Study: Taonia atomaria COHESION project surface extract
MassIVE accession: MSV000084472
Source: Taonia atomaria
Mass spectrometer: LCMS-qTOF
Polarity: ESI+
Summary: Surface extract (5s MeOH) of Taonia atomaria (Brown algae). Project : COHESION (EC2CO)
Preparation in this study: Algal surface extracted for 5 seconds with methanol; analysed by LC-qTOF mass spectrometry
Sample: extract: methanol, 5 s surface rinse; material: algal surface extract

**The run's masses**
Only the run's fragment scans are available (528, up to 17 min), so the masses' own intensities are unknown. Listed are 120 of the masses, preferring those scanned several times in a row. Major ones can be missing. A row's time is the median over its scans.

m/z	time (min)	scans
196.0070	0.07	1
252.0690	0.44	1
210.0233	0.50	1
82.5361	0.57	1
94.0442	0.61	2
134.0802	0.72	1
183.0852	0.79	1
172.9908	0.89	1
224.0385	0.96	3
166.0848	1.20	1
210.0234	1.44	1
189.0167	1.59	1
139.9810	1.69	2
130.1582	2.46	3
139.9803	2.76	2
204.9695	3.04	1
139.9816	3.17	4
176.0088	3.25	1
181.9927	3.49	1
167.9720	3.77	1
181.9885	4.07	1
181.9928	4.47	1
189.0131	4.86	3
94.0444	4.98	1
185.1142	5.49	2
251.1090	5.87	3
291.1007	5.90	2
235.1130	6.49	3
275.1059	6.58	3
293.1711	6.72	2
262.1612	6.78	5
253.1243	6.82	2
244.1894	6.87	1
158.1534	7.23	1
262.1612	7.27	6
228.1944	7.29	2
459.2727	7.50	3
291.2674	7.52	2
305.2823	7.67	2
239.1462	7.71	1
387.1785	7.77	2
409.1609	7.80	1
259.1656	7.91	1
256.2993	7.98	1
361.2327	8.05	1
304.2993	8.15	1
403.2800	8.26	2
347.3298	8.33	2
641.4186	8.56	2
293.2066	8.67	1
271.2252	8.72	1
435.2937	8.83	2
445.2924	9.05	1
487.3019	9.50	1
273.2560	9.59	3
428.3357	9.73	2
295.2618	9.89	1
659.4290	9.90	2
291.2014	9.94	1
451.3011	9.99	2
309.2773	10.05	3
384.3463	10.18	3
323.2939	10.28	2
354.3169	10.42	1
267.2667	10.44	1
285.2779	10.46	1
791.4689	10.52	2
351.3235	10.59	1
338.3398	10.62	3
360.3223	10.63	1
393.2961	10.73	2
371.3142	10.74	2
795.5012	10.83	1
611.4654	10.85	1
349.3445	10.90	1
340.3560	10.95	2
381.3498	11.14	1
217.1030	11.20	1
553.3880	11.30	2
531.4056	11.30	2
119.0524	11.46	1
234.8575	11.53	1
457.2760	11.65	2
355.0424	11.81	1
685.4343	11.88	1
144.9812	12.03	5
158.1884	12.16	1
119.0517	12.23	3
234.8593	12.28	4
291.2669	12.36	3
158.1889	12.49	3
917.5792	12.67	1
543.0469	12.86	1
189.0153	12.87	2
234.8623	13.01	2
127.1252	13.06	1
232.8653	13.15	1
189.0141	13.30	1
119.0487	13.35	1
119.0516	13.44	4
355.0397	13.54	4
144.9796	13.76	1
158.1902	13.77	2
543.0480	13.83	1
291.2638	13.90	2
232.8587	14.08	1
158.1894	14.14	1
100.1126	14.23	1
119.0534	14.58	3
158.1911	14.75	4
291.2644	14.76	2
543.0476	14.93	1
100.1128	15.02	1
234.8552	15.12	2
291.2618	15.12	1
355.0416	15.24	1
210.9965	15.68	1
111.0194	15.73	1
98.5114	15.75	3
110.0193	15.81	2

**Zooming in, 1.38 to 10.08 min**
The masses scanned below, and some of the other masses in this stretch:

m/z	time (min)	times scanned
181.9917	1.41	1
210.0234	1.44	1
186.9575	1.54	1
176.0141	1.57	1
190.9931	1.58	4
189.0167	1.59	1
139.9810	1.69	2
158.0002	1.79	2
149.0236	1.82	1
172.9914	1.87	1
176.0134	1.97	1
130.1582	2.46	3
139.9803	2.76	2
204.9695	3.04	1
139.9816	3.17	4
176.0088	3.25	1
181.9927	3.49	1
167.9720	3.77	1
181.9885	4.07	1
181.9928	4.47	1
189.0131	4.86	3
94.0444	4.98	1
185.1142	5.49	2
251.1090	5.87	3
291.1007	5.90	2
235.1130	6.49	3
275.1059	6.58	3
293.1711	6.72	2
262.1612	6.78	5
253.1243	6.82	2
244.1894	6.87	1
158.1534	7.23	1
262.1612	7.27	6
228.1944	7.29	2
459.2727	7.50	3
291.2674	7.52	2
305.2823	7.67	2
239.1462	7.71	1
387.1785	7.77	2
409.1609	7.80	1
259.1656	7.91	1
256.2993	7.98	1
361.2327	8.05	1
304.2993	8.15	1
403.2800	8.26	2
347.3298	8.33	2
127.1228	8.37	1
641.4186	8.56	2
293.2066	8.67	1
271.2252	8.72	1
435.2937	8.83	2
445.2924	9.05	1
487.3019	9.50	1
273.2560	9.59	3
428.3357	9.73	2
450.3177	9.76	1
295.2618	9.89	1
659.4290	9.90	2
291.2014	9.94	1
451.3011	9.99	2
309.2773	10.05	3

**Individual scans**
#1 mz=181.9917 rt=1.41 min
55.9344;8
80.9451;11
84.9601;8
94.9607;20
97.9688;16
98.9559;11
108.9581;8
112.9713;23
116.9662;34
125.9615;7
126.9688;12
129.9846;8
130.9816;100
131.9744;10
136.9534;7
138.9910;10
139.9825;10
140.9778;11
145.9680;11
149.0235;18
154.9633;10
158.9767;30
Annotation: Likely inorganic or metal-containing ion.

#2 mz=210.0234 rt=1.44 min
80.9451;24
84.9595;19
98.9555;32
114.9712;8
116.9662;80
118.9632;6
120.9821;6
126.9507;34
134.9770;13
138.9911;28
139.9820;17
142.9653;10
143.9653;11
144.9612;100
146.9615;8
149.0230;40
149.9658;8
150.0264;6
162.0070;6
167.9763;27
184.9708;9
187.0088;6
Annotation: Likely inorganic or metal-containing ion.

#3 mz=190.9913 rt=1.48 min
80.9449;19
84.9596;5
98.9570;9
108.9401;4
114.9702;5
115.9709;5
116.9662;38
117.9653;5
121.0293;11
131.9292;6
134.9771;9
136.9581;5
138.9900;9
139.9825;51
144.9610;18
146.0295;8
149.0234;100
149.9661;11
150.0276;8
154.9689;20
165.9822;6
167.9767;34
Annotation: Likely calcium adduct ion: CaC4H9NO3S+.

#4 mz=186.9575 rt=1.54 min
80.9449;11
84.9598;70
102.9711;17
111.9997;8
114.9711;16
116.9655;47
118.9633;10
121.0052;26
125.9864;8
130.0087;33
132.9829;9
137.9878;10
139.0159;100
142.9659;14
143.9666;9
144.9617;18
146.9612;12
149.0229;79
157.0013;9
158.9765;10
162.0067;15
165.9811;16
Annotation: Likely inorganic or metal-containing ion. A better scan would help confirm this.

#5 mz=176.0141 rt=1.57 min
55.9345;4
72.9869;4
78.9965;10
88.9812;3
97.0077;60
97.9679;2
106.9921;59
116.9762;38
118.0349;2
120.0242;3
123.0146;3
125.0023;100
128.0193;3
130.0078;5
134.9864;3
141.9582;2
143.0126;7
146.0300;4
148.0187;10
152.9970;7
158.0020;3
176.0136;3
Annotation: Likely calcium adduct ion: CaC8H8O2+.

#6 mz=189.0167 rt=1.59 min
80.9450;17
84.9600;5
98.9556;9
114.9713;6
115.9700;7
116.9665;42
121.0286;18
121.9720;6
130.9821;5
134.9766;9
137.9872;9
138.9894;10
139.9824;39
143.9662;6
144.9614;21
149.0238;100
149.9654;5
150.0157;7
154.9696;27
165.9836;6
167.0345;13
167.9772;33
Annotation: Likely inorganic or metal-containing ion.

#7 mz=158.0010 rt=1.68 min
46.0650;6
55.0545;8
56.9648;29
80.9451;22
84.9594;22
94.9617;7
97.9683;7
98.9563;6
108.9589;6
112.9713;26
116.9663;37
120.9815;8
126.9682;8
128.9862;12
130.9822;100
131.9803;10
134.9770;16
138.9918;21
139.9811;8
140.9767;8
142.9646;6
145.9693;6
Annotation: Likely inorganic or metal-containing ion.

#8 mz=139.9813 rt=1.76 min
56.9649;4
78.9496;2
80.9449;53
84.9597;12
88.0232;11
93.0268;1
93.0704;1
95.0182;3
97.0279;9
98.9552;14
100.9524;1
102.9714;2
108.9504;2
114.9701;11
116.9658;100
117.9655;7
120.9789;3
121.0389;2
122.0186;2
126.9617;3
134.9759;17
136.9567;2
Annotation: Likely inorganic or metal-containing ion.

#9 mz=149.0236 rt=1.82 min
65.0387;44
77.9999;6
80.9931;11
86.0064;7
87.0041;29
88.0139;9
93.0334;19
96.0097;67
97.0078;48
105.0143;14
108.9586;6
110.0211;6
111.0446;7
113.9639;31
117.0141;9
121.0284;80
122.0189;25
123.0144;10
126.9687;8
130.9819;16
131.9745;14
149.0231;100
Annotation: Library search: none. Formula: undetermined.

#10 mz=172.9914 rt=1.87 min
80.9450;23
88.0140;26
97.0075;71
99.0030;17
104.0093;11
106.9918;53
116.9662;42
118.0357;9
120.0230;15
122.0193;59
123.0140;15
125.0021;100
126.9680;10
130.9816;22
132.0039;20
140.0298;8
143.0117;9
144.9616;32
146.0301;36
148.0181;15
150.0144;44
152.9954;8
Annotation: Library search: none. Formula: undetermined. Losses from the precursor: C2H4 to 144.9616, C2H2O to 130.9816.

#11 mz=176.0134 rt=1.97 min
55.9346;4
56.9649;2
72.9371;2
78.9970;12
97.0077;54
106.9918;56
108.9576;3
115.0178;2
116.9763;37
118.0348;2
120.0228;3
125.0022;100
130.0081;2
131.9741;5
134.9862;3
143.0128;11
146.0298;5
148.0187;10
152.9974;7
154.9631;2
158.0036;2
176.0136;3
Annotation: Likely calcium adduct ion: CaC8H8O2+.

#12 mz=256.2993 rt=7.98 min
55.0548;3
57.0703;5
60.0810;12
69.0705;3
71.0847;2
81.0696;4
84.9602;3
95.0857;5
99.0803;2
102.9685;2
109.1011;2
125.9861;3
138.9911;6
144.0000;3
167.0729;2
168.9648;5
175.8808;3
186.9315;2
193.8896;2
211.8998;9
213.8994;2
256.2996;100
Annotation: Composition C17H38N+; not identified further. A better scan would help confirm this.

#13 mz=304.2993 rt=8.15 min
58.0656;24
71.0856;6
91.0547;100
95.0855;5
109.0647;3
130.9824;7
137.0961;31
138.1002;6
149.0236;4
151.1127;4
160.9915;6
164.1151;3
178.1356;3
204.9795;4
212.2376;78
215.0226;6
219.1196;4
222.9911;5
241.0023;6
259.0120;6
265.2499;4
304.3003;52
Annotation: Peaks explained: 212.2376 C14H30N+, 91.0547 C7H7+, 71.0856 C5H11+, 58.0656 C3H8N+. Best ion formula, uncertain: C21H38N+. Likely class: Benzene and substituted derivatives.

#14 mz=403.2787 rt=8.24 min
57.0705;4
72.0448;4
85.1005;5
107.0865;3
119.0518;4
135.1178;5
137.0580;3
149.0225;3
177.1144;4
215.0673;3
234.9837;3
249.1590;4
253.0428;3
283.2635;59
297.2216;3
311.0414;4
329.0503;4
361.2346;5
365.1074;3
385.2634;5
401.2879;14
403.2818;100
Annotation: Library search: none. Formula: undetermined. Low-mass fragments fit 135.1178 C10H15+, 107.0865 C8H11+, 85.1005 C6H13+, 72.0448 C3H6NO+, 57.0705 C4H9+.

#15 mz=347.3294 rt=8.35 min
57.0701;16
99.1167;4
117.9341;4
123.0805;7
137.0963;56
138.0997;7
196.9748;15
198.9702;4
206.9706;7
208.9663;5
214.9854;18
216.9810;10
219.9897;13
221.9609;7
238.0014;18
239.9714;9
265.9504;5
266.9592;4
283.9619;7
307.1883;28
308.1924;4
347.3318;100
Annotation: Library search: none. Formula: undetermined. Low-mass fragments fit 137.0963 C9H13O+, 99.1167 C7H15+, 57.0701 C4H9+.

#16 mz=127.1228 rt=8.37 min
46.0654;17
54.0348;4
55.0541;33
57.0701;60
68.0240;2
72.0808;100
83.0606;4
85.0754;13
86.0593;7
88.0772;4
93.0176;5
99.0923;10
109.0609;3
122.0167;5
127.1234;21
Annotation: Fragment formulas: 99.0923 C5H11N2+, 85.0754 C4H9N2+, 72.0808 C4H10N+, 57.0701 C4H9+, 55.0541 C4H7+, 46.0654 C2H8N+. Ion C7H15N2+, likely [M+H]+ of C7H14N2; structure open.

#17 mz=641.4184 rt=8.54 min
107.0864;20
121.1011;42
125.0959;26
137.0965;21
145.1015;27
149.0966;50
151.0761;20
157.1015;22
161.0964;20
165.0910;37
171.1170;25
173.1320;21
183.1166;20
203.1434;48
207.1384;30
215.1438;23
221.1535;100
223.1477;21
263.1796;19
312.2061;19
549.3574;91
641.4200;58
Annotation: Composition C42H57O5+; not identified further.
Ranked candidates for C42H58O6 [M+H-H2O]+:
- Fucoxanthin, CC(=O)OC1CC(C)(C)C(=C=CC(C)=CC=CC(C)=CC=CC=C(C)C=CC=C(C)C(=O)CC23OC2(C)CC(O)CC3(C)C)C(C)(O)C1 (0.23)
- other (0.77)

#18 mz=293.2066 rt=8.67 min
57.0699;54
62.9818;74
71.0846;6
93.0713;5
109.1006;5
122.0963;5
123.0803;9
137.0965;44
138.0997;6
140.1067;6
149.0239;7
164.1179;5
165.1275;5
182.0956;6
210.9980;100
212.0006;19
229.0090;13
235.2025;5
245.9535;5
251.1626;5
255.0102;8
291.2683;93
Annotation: Best ion formula, uncertain: C16H30NaO3+. Another ion of the same compound would help confirm this. Much of the strong signal is not assigned to this ion.

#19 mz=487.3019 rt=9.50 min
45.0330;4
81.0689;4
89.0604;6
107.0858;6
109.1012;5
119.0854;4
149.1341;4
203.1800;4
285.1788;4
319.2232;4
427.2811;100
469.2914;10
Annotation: Assigned ions: 469.2914 C27H42NaO5+, 427.2811 C25H40NaO4+, 109.1012 C8H13+, 107.0858 C8H11+. Ion C27H44NaO6+, likely [M+Na]+ of C27H44O6; structure open.

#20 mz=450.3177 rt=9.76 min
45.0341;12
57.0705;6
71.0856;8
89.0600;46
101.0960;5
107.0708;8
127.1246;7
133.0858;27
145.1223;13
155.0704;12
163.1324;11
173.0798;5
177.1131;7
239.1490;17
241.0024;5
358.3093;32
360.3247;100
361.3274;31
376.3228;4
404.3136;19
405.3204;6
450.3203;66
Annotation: Best ion formula, uncertain: C24H45NNaO5+. Another ion of the same compound would help confirm this.

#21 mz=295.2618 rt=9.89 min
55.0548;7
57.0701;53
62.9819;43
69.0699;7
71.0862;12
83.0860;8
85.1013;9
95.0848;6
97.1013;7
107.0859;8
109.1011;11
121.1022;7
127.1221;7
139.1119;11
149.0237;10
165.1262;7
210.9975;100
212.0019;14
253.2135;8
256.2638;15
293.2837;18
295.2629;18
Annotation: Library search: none. Formula: undetermined. Low-mass fragments fit 139.1119 C9H15O+, 109.1011 C8H13+, 85.1013 C6H13+, 71.0862 C5H11+, 57.0701 C4H9+.

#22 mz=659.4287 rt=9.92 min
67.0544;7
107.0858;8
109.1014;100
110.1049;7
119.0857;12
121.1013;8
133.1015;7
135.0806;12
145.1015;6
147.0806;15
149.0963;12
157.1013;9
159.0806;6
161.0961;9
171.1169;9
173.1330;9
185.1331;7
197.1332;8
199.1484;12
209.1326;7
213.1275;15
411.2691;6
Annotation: Assigned ions: 213.1275 C15H17O+, 109.1014 C8H13+. Putatively Fucoxanthin (C42H58O6, [M+H]+): C(C(=O)C(C)=CC=CC(C)=CC=CC=C(C)C=CC=C(C)C=C=C1C(C)(C)CC(OC(C)=O)CC1(C)O)C12OC1(C)CC(O)CC2(C)C. Class: Lipids and lipid-like molecules / Prenol lipids.

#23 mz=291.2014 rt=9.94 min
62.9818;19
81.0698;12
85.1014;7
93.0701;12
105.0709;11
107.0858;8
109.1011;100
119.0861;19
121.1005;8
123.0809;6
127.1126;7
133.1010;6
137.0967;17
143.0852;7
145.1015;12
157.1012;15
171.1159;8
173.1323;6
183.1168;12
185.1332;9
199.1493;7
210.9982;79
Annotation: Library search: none. Formula: undetermined. Low-mass fragments fit 127.1126 C8H15O+, 85.1014 C6H13+, 81.0698 C6H9+.

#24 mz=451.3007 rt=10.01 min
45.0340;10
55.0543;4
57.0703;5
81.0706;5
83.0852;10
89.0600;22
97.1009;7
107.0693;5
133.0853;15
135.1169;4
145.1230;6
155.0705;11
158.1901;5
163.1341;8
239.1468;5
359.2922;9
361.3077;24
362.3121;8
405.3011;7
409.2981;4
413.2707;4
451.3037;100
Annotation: Ion C24H44NaO6+, likely [M+Na]+ of C24H44O6; structure open. A better scan would help confirm this.

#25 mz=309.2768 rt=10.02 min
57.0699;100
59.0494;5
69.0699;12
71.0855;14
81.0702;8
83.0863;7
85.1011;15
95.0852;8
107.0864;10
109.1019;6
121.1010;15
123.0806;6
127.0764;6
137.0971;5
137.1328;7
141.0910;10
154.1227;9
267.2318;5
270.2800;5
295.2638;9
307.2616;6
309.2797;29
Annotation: Fragment formulas: 121.1010 C9H13+, 57.0699 C4H9+. Ion C20H37O2+, likely [M+H]+ of C20H36O2; structure open.

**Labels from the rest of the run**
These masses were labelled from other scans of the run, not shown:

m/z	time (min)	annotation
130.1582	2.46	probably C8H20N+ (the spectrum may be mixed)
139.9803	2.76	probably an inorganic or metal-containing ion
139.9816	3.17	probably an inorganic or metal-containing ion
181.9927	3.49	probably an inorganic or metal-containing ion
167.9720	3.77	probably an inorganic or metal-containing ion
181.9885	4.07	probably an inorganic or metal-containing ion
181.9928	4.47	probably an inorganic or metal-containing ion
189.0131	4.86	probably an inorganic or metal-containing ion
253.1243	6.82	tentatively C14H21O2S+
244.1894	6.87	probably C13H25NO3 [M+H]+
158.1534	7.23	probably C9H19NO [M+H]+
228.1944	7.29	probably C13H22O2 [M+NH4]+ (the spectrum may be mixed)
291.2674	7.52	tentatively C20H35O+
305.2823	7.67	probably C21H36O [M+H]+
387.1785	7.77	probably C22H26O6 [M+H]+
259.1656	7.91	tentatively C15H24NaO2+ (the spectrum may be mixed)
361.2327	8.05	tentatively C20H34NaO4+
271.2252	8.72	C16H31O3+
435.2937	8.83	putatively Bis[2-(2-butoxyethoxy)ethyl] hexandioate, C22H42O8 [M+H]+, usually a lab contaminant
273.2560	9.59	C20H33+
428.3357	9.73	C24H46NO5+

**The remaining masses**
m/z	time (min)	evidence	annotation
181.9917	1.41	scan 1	probably an inorganic or metal-containing ion
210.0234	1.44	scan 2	probably an inorganic or metal-containing ion
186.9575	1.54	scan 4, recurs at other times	probably an inorganic or metal-containing ion (perhaps background, or a peak's tail)
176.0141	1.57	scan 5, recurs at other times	probably a calcium adduct ion (perhaps background, or a peak's tail)
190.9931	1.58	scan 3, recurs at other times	probably a calcium adduct ion (perhaps background, or a peak's tail)
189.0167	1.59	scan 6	probably an inorganic or metal-containing ion
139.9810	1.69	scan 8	probably an inorganic or metal-containing ion
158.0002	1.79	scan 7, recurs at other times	probably an inorganic or metal-containing ion (perhaps background, or a peak's tail)
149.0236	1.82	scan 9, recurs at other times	not assigned (perhaps background, or a peak's tail)
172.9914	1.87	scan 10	not assigned
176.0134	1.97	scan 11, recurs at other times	probably a calcium adduct ion (perhaps background, or a peak's tail)
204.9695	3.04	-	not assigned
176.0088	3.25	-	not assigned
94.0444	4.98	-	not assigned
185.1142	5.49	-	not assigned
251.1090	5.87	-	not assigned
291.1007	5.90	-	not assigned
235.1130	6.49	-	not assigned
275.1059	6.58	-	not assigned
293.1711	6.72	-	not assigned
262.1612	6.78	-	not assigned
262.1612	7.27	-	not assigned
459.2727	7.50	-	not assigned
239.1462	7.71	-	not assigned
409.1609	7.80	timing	probably [M+Na]+ of the molecule that gives 387.1785 (C22H26O6)
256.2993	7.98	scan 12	probably C17H38N+
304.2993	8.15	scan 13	tentatively C21H38N+
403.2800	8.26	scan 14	not assigned
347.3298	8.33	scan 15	not assigned
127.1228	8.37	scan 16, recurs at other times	probably C7H14N2 [M+H]+ (perhaps background, or a peak's tail)
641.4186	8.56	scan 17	C42H57O5+
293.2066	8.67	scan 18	tentatively C16H30NaO3+ (the spectrum may be mixed)
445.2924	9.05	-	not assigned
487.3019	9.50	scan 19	probably C27H44O6 [M+Na]+
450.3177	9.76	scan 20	tentatively C24H45NNaO5+
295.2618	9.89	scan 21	not assigned
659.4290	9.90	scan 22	putatively Fucoxanthin, C42H58O6 [M+H]+
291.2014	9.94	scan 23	not assigned
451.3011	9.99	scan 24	probably C24H44O6 [M+Na]+
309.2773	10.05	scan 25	probably C20H36O2 [M+H]+

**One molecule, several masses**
- At 7.77 min, 2 masses probably come from one molecule, C22H26O6: 387.1785 [M+H]+ and 409.1609 [M+Na]+.